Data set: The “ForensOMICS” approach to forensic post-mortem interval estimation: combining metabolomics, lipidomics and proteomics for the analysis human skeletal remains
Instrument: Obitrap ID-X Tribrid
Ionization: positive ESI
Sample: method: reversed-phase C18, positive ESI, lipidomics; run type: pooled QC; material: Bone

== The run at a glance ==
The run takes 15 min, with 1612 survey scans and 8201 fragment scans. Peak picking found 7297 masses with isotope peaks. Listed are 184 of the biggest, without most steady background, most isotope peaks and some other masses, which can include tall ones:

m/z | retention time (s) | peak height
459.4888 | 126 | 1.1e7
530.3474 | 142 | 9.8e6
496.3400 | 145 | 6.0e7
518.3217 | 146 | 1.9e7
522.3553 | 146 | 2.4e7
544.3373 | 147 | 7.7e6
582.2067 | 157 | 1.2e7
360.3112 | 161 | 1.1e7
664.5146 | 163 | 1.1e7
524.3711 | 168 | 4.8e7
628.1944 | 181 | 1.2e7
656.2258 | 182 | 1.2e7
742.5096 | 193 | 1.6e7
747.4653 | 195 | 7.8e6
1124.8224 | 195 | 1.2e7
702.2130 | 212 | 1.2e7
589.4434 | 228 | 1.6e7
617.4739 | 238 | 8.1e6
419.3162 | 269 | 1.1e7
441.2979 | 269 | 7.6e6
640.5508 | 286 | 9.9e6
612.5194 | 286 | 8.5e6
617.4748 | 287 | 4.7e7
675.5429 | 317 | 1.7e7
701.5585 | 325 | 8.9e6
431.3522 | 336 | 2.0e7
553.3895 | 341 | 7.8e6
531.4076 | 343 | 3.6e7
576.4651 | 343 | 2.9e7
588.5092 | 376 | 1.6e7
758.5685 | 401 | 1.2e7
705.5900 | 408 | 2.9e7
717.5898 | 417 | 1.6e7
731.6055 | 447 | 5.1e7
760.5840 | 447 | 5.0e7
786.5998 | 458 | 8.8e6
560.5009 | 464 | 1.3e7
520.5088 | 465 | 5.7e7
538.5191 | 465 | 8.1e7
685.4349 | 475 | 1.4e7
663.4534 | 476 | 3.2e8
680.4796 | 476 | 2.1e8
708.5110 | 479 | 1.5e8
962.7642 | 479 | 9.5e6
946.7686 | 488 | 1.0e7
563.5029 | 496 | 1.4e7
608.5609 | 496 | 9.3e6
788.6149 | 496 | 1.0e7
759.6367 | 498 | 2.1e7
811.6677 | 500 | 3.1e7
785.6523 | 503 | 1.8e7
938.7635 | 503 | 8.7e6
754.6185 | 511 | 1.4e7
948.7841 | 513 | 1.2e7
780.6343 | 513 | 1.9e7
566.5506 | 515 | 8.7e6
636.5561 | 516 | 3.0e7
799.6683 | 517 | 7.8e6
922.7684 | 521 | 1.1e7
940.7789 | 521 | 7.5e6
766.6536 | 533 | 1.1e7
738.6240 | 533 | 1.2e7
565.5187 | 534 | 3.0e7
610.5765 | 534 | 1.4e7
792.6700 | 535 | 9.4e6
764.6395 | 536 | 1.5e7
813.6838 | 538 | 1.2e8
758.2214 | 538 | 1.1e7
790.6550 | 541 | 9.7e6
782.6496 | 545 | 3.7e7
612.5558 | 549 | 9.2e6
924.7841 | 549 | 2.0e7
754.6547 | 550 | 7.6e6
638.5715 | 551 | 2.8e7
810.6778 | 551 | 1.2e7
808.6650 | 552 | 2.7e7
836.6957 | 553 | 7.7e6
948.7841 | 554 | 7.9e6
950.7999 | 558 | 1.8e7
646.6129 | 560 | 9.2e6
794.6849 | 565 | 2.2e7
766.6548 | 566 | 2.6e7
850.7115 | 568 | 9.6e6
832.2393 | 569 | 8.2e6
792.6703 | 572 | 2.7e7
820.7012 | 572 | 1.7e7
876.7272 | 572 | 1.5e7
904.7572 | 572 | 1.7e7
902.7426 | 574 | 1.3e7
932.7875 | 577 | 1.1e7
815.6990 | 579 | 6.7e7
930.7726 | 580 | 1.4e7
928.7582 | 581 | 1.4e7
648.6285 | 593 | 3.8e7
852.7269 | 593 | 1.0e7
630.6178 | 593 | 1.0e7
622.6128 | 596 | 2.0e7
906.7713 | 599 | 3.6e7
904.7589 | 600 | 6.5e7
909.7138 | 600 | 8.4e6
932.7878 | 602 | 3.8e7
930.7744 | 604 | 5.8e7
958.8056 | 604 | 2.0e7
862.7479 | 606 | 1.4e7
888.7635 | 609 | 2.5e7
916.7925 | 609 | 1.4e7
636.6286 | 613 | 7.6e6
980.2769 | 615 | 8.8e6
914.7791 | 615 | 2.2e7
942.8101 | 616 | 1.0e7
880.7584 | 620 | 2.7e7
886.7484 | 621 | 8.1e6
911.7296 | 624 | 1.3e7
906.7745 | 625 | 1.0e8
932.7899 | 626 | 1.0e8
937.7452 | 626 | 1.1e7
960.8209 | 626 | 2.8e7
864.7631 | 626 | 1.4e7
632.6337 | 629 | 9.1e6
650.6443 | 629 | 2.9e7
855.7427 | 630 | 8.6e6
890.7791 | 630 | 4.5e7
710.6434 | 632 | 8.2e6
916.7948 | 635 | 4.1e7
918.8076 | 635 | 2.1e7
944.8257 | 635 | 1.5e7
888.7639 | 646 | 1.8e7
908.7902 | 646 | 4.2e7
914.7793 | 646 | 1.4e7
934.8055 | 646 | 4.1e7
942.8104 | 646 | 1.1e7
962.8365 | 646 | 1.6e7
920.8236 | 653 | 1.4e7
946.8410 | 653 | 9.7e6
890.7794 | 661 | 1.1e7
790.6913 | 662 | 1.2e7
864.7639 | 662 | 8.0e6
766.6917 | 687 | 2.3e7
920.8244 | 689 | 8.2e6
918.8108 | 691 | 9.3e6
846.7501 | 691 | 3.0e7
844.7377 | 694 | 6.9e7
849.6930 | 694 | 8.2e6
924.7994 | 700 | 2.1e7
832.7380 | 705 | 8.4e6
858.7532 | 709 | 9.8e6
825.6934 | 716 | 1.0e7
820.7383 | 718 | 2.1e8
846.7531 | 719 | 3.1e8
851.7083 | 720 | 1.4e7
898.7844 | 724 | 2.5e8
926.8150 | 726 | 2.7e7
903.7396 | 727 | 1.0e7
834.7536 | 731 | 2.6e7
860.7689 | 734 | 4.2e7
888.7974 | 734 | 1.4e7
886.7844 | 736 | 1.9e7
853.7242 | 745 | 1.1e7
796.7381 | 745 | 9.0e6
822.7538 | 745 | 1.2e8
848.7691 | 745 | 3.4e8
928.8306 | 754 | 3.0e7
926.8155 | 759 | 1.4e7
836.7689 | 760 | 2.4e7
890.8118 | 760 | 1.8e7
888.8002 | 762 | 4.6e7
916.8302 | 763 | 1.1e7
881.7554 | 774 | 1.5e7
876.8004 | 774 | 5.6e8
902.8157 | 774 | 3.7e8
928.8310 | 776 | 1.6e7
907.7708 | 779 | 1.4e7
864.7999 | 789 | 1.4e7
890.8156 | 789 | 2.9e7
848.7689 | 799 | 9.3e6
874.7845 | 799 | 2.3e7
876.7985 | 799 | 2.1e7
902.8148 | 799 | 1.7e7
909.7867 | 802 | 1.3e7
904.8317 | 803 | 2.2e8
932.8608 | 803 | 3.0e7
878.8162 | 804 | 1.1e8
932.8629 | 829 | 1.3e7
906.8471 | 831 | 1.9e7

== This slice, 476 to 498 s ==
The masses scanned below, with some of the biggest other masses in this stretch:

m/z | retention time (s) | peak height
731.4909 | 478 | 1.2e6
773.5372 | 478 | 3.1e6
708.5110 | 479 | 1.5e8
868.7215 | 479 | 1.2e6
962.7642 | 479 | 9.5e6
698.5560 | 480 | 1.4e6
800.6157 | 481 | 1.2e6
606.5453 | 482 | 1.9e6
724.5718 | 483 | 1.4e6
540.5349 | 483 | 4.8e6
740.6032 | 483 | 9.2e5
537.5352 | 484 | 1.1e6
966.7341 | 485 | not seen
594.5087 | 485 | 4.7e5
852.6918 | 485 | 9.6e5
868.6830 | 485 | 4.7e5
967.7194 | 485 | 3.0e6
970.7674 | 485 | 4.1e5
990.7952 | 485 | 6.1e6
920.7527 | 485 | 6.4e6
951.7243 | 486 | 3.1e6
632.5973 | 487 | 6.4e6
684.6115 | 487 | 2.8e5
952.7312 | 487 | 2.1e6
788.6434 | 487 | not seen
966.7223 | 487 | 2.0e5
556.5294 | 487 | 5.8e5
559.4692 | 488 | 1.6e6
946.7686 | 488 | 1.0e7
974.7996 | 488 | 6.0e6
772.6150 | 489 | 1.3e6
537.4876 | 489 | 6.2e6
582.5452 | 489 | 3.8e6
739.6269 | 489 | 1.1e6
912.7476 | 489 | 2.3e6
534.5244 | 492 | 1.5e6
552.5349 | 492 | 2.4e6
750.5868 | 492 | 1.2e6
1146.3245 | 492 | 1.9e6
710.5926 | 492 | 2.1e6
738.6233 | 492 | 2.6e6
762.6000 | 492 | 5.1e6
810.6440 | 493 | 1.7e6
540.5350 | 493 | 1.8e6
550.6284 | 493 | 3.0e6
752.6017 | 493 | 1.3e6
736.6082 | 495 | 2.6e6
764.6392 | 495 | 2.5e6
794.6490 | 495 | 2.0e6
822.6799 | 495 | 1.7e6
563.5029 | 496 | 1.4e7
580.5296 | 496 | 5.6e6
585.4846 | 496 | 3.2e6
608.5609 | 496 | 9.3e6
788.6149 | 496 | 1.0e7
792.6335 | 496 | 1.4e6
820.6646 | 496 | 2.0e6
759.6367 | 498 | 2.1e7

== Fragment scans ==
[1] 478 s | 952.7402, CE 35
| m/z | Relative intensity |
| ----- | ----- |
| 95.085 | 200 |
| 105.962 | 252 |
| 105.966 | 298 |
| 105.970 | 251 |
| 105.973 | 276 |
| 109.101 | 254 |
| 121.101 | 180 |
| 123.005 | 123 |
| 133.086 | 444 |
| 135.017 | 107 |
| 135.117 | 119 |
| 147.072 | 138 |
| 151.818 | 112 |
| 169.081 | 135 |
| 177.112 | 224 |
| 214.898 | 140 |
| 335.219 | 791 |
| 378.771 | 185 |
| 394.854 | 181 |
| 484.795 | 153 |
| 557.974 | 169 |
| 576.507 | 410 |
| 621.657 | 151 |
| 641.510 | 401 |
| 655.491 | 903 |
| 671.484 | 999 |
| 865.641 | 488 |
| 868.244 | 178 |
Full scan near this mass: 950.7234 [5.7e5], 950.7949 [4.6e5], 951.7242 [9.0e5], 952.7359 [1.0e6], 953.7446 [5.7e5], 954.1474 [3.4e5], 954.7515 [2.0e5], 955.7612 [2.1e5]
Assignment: Small ions: 135.117 C10H15+, 121.101 C9H13+, 109.101 C8H13+, 95.085 C7H11+.

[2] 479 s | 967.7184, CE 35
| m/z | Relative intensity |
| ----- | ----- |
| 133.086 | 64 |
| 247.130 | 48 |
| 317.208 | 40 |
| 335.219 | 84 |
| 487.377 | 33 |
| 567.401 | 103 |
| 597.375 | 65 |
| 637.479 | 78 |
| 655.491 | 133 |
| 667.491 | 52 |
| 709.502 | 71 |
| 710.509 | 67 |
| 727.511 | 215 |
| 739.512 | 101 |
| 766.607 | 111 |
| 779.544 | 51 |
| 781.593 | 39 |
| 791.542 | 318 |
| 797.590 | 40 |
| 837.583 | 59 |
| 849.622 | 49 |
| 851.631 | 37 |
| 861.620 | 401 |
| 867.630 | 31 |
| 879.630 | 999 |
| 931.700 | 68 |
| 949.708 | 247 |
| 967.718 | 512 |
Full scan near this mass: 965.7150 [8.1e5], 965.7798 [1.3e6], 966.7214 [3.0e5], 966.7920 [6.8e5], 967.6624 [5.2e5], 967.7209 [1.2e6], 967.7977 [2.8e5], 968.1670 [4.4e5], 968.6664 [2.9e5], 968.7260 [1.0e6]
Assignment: Unassigned. The spectrum may be mixed.

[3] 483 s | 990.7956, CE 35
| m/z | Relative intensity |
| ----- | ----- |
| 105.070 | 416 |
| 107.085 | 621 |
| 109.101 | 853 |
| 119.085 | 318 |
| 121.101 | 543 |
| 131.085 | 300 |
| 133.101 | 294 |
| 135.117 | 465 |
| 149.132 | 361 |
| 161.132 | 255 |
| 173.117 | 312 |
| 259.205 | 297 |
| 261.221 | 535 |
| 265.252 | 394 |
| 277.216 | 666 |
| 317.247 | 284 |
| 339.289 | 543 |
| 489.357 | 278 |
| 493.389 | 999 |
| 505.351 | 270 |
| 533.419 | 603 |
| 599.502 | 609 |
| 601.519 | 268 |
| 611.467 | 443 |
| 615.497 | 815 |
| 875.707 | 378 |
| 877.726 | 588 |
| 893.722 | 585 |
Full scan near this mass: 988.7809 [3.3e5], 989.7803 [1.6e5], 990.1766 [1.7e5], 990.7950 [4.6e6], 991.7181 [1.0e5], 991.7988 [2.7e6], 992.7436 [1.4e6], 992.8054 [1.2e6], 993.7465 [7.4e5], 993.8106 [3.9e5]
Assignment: Small ions: 135.117 C10H15+, 121.101 C9H13+, 109.101 C8H13+, 107.085 C8H11+, 105.070 C8H9+.

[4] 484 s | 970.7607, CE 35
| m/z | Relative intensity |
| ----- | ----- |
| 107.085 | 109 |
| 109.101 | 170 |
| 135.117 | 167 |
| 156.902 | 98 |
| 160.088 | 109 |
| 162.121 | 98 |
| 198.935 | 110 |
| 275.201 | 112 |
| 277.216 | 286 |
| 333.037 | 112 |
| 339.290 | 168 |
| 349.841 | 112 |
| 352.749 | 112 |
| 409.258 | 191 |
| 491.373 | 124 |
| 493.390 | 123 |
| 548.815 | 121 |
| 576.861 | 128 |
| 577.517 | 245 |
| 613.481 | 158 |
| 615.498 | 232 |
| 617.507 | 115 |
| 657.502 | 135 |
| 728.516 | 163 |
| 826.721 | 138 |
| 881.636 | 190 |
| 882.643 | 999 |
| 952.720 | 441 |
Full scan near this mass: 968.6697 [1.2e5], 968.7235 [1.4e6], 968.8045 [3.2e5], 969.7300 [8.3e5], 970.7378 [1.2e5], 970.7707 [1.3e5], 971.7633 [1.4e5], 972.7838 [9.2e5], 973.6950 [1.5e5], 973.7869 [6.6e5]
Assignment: Fragment formulas: 577.517 C37H69O4+, 277.216 C18H29O2+. Ion formula probably C59H105NO7P+.

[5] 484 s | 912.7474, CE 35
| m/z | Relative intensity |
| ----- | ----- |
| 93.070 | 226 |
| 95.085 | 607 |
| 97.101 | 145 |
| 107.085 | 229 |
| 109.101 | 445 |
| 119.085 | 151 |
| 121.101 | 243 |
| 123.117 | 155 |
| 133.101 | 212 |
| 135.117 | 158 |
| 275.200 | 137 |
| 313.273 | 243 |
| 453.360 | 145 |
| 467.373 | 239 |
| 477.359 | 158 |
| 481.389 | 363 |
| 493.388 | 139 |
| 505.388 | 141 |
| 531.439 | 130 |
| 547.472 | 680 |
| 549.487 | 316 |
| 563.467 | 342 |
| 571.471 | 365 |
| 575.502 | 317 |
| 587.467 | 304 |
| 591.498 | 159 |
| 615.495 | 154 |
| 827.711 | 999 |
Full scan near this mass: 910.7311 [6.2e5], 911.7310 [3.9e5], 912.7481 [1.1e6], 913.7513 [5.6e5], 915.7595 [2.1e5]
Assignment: Small ions: 121.101 C9H13+, 109.101 C8H13+, 107.085 C8H11+, 95.085 C7H11+, 93.070 C7H9+.

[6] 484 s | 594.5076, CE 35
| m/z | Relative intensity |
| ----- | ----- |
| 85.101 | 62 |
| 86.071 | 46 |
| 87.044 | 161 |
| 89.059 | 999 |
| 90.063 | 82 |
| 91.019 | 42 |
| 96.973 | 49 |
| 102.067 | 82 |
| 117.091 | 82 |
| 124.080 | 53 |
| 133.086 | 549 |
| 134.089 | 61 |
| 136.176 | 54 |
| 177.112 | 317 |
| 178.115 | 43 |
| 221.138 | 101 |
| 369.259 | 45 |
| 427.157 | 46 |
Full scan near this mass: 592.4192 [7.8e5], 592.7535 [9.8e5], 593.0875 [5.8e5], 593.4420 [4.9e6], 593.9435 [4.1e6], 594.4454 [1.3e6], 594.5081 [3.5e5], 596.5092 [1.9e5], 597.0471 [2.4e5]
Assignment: Small ions: 117.091 C6H13O2+, 89.059 C4H9O2+, 87.044 C4H7O2+, 85.101 C6H13+. The spectrum may be mixed.

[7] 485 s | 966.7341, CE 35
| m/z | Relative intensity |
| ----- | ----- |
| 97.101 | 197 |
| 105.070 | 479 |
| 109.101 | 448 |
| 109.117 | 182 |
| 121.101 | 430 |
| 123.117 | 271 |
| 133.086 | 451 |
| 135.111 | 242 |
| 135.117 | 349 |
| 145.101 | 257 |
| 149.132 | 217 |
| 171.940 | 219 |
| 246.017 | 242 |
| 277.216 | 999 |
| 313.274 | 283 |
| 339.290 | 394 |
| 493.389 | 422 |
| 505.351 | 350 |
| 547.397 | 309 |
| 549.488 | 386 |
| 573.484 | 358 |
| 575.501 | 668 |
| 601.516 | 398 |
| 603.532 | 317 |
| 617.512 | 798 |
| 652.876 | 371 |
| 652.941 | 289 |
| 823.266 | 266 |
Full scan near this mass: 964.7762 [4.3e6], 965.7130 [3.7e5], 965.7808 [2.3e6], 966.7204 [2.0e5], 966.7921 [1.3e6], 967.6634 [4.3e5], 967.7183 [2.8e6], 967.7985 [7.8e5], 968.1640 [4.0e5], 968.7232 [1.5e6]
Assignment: Ion formula probably C57H101NNaO9+. Another ion of the same compound would help confirm this. Estimated probability 0.78.

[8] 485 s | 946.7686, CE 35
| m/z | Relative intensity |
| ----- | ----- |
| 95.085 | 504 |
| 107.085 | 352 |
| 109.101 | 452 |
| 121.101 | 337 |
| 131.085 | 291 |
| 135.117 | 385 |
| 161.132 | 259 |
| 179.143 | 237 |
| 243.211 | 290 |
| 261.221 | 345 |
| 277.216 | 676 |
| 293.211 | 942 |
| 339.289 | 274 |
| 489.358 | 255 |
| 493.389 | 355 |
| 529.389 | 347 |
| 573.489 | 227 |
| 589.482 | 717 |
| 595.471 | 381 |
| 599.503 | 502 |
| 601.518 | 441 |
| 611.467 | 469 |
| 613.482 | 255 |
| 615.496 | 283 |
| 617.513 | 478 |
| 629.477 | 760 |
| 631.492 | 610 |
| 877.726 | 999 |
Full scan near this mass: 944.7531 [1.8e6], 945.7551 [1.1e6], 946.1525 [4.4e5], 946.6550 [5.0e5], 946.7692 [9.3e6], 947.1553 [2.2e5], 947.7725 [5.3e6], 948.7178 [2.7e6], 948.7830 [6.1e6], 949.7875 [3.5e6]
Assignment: Ion formula probably C57H104NO9+. Estimated probability 0.72.

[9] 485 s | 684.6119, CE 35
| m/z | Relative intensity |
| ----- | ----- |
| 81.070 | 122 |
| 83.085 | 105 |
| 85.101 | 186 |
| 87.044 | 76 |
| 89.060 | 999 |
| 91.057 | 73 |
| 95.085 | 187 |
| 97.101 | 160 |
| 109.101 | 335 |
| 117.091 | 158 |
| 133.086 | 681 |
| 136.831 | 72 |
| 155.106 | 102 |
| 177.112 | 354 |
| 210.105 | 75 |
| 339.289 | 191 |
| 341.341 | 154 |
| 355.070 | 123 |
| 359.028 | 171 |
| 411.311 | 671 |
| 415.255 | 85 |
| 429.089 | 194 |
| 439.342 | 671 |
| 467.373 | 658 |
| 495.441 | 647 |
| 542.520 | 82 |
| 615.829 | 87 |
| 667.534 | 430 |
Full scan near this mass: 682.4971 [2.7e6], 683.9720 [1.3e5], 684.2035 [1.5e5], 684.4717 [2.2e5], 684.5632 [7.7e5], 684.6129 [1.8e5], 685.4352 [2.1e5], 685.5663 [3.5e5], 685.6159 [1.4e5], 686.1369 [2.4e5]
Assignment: Peaks explained: 495.441 C31H59O4+, 339.289 C21H39O3+, 109.101 C8H13+, 95.085 C7H11+. Ion C41H82NO6+, likely [M+NH4]+ of C41H78O6; structure open. Estimated probability 0.81. The spectrum may be mixed.

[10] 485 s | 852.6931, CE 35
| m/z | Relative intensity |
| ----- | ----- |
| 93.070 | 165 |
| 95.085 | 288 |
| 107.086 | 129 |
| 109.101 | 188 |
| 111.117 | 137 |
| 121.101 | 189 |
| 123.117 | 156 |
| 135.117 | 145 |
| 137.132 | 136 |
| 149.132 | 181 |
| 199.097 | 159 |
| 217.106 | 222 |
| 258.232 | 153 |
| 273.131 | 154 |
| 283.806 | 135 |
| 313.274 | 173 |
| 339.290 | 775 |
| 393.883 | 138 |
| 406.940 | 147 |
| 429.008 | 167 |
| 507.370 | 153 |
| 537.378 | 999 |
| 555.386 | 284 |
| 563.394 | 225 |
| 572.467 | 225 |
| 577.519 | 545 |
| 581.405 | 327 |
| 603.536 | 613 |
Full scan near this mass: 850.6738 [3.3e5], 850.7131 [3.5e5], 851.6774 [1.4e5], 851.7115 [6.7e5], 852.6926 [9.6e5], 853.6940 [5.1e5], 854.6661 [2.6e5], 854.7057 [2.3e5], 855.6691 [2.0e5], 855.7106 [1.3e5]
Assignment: Small ions: 149.132 C11H17+, 121.101 C9H13+, 109.101 C8H13+, 95.085 C7H11+, 93.070 C7H9+.

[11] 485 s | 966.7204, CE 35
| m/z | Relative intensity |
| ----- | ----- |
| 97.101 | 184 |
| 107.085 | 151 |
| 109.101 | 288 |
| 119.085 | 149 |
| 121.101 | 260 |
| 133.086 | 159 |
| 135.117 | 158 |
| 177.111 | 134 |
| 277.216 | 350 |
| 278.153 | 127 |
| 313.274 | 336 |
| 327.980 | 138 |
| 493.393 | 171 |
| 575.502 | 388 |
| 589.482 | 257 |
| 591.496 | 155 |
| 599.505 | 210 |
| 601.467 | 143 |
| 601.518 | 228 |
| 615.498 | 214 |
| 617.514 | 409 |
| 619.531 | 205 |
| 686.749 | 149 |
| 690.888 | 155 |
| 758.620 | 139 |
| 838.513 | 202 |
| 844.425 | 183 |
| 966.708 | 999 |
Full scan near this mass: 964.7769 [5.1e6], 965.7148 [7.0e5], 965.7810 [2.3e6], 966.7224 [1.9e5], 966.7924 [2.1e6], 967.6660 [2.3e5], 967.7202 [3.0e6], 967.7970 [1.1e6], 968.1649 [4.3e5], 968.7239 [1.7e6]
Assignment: Small ions: 135.117 C10H15+, 121.101 C9H13+, 109.101 C8H13+, 107.085 C8H11+, 97.101 C7H13+. The spectrum may be mixed.

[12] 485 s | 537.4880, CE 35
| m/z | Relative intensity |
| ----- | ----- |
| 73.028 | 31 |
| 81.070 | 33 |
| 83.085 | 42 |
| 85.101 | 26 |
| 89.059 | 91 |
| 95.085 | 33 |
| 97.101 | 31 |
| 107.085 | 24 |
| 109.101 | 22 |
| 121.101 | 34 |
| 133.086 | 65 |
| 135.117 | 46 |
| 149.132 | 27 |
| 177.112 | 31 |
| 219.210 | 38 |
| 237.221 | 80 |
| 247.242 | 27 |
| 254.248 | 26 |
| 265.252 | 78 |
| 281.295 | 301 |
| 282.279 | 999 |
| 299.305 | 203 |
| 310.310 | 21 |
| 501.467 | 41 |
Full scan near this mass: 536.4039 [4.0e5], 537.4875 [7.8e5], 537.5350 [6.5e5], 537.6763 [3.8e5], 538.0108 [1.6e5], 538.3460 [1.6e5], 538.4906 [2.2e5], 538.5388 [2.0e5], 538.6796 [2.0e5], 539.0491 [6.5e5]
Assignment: The ion is C34H65O4+. A better scan would help confirm this. Some main peaks are unassigned, so the spectrum may be mixed. The spectrum may be mixed.

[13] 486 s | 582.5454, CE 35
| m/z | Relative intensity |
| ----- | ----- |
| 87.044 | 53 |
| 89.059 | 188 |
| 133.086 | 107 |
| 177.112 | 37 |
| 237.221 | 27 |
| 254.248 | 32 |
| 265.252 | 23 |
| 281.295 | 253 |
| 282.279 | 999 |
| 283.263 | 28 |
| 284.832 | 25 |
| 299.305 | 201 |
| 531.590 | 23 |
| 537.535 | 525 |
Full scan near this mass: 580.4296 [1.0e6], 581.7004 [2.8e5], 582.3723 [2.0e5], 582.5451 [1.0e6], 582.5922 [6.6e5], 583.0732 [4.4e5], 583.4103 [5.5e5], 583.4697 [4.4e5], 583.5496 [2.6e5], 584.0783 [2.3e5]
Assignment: Assigned ions: 282.279 C18H36NO+, 87.044 C4H7O2+. Ion formula probably C36H72NO4+. Estimated probability 0.50. The spectrum may be mixed.

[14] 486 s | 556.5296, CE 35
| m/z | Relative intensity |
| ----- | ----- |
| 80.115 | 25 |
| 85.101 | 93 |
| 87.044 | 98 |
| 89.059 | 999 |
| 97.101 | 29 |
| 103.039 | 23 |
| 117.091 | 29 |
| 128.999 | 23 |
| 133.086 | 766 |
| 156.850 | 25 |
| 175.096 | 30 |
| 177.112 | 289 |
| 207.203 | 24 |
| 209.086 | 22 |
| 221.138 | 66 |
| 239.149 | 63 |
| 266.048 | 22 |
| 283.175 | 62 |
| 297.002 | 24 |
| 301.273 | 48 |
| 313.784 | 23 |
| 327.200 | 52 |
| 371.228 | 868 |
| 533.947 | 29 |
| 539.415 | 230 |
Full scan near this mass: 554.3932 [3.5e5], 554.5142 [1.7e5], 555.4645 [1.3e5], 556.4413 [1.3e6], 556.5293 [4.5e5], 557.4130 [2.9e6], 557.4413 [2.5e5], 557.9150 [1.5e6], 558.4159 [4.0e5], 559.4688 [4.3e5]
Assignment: Assigned product ions: 301.273 C18H37O3+, 87.044 C4H7O2+, 85.101 C6H13+. Ion formula probably C34H70NO4+. Estimated probability 0.66. The spectrum may be mixed.

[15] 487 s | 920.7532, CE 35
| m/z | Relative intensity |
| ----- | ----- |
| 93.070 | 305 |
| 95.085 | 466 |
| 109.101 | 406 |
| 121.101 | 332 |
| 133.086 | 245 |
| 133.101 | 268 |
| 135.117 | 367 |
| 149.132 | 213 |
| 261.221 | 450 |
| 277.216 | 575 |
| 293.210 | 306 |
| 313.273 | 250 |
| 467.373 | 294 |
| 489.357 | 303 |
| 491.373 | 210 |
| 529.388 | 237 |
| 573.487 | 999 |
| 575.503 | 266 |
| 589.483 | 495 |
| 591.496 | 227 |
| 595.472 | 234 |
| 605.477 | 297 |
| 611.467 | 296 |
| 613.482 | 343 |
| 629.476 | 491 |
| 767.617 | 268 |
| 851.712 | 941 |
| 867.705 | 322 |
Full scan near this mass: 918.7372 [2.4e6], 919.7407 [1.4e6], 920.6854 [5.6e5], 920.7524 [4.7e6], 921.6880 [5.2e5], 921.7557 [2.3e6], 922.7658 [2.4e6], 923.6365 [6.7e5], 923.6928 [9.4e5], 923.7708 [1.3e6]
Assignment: Assigned product ions: 573.487 C37H65O4+, 277.216 C18H29O2+. Ion formula probably C55H102NO9+. Estimated probability 0.71.

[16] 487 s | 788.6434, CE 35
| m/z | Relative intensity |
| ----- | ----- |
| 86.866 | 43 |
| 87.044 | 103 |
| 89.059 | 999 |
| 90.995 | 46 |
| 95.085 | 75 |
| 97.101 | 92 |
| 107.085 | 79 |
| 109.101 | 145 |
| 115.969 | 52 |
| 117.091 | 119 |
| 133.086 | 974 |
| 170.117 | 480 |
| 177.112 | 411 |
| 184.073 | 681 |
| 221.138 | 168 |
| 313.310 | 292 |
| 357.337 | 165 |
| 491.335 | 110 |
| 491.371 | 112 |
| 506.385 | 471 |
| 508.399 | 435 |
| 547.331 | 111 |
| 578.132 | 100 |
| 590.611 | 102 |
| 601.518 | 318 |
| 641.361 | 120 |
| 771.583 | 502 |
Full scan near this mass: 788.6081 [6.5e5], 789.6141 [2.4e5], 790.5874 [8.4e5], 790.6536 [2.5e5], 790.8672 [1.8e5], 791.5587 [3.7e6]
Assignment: Small ions: 170.117 C9H16NO2+, 117.091 C6H13O2+, 109.101 C8H13+, 89.059 C4H9O2+, 87.044 C4H7O2+.

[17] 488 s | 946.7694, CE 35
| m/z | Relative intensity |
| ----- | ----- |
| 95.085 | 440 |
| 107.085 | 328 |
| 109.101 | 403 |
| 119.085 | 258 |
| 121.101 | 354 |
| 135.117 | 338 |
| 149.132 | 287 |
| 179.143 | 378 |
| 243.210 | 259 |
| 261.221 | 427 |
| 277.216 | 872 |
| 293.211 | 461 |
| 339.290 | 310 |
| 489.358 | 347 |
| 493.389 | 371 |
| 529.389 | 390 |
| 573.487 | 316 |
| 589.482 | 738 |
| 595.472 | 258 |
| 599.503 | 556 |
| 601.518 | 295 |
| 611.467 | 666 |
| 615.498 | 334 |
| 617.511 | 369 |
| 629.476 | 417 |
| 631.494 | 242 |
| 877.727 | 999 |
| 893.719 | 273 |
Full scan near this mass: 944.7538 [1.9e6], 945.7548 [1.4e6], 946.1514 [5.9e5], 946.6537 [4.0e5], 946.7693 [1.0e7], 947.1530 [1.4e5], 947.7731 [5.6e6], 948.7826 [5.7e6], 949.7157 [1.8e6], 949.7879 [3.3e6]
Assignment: Fragments: 599.503 C39H67O4+, 589.482 C37H65O5+, 293.211 C18H29O3+, 277.216 C18H29O2+, 261.221 C18H29O+, 95.085 C7H11+. Ion formula probably C57H104NO9+. Estimated probability 0.72.

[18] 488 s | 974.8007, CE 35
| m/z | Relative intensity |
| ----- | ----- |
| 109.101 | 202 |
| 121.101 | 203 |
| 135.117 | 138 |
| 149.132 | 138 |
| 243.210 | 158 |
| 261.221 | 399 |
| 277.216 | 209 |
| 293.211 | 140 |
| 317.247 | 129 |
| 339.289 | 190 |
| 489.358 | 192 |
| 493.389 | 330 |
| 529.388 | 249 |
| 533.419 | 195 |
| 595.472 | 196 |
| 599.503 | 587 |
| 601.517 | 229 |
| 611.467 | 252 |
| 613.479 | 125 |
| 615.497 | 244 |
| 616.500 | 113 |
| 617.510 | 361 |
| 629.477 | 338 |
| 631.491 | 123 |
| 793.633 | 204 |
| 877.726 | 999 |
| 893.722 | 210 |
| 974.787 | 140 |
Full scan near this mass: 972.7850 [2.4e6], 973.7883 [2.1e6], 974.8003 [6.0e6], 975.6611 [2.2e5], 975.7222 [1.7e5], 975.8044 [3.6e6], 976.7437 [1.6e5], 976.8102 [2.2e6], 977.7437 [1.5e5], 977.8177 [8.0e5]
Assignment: Small ions: 149.132 C11H17+, 135.117 C10H15+, 121.101 C9H13+, 109.101 C8H13+.

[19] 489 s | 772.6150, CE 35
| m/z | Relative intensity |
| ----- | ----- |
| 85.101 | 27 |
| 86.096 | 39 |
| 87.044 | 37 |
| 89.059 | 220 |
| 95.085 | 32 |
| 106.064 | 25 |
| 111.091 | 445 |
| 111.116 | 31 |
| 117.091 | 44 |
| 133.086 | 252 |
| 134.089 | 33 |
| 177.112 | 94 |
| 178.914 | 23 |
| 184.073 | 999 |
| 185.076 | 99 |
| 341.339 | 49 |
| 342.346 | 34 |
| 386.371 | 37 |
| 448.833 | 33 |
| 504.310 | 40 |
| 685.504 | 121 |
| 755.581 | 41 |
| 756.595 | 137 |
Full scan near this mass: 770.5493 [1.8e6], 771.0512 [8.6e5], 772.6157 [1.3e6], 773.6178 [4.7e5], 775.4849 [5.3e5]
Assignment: Small ions: 111.091 C6H11N2+, 89.059 C4H9O2+.

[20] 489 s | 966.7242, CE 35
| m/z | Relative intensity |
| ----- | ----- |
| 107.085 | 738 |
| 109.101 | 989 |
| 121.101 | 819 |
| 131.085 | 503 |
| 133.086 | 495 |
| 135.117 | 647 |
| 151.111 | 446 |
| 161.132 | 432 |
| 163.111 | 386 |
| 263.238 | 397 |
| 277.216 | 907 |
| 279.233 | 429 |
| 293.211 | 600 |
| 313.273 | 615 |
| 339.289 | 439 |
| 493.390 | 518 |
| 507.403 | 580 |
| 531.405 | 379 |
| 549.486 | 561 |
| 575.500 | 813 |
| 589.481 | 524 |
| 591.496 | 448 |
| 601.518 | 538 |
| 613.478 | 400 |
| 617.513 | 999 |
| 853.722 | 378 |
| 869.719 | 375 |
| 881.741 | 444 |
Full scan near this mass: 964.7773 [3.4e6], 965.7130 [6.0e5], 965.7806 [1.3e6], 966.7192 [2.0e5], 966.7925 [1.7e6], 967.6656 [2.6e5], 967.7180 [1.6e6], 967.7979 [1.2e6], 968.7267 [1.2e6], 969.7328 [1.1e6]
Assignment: Small ions: 135.117 C10H15+, 131.085 C10H11+, 121.101 C9H13+, 109.101 C8H13+, 107.085 C8H11+. The spectrum may be mixed.

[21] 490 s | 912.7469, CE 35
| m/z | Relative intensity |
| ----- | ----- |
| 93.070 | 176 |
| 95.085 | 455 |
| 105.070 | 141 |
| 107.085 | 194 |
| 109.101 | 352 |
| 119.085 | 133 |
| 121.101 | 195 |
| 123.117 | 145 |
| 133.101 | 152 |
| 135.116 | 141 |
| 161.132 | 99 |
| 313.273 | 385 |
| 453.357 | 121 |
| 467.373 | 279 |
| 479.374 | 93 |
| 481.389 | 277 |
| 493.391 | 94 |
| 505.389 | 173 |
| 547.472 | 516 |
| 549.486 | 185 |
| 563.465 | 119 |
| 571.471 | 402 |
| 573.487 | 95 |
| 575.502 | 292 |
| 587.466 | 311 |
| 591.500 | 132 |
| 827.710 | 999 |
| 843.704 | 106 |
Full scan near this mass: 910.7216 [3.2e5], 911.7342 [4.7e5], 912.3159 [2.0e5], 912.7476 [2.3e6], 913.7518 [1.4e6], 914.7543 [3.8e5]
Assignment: Small ions: 121.101 C9H13+, 109.101 C8H13+, 107.085 C8H11+, 95.085 C7H11+, 93.070 C7H9+.

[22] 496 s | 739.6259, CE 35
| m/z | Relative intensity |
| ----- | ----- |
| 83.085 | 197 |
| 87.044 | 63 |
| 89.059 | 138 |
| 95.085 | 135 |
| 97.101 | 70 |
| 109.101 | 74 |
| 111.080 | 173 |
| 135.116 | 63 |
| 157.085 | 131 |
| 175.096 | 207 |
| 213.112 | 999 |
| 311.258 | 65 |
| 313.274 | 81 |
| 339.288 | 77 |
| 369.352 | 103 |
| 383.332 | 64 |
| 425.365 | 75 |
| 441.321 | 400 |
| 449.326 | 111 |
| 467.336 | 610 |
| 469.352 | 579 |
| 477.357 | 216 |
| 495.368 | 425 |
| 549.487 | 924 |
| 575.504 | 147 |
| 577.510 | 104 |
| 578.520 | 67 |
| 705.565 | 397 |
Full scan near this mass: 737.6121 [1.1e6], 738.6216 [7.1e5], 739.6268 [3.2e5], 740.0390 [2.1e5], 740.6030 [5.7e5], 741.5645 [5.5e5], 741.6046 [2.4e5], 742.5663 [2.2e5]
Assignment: Ion formula probably C44H84NO7+.

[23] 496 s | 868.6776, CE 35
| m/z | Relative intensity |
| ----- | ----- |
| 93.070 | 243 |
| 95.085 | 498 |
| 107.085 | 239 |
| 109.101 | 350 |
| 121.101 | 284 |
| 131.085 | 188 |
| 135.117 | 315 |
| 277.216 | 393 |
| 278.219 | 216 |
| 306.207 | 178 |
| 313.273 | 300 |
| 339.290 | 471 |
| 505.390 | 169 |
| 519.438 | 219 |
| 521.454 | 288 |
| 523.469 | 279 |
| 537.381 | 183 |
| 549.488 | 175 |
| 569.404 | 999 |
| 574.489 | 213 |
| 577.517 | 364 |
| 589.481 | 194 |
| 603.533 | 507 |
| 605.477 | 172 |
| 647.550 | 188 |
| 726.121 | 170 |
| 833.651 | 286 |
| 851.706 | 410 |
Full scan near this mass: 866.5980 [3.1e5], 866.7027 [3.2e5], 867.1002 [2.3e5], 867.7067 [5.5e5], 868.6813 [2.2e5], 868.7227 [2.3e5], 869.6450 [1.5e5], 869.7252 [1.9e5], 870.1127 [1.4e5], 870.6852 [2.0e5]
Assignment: Small ions: 135.117 C10H15+, 121.101 C9H13+, 109.101 C8H13+, 95.085 C7H11+, 93.070 C7H9+. The spectrum may be mixed.

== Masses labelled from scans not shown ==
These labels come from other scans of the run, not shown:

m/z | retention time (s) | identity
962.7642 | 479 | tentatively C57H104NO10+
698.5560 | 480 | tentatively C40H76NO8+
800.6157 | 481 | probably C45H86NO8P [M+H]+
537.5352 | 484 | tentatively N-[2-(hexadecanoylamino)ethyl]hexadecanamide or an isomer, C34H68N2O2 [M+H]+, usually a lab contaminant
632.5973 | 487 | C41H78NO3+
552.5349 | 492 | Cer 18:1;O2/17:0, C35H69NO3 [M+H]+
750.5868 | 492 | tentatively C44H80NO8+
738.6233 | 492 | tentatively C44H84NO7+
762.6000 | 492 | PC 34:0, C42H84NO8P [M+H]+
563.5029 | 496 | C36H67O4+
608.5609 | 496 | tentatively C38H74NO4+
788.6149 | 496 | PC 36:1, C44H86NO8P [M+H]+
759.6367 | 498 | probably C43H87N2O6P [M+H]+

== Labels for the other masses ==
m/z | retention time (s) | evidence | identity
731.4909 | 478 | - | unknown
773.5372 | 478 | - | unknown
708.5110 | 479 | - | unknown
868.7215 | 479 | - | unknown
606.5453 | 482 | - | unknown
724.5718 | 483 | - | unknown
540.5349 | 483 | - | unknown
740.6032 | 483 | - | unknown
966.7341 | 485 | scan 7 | tentatively C57H101NNaO9+ (not in the survey scan, so doubtful)
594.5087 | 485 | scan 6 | unknown
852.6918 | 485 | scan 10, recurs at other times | unknown (perhaps background, or a peak's tail)
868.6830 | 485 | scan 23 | unknown
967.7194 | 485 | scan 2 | unknown
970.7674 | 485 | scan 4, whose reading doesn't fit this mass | unknown
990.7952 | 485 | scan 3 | unknown
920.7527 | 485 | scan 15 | tentatively C55H102NO9+
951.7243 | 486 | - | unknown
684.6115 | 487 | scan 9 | probably C41H78O6 [M+NH4]+ (the spectrum may be mixed)
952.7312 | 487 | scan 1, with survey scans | probably an isotope peak of 951.7243
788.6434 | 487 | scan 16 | unknown
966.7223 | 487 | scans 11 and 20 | unknown
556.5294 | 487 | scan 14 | tentatively C34H70NO4+ (the spectrum may be mixed)
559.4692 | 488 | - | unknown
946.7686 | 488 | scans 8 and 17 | tentatively C57H104NO9+
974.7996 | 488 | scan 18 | unknown
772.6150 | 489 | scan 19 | unknown
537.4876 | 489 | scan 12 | probably C34H65O4+ (the spectrum may be mixed)
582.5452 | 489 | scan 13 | tentatively C36H72NO4+ (the spectrum may be mixed)
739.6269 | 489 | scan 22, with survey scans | probably an isotope peak of 738.6233
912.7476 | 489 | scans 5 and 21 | unknown
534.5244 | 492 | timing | probably [M+H-H2O]+ of the molecule that gives 552.5349 (Cer 18:1;O2/17:0)
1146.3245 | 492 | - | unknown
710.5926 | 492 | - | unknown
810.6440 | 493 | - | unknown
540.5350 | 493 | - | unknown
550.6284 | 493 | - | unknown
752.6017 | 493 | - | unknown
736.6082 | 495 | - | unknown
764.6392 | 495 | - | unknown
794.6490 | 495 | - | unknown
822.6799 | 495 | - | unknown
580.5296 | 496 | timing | probably [M+NH4]+ of the molecule that gives 563.5029 (C36H66O4)
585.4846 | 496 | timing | probably [M+Na]+ of the molecule that gives 563.5029 (C36H66O4)
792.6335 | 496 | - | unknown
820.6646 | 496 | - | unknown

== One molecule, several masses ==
- At 492 s, 2 masses probably come from one molecule, Cer 18:1;O2/17:0 (C35H69NO3): 552.5349 [M+H]+ and 534.5244 [M+H-H2O]+.
- At 496 s, 3 masses probably come from one molecule, C36H66O4: 563.5029 [M+H]+, 585.4846 [M+Na]+ and 580.5296 [M+NH4]+.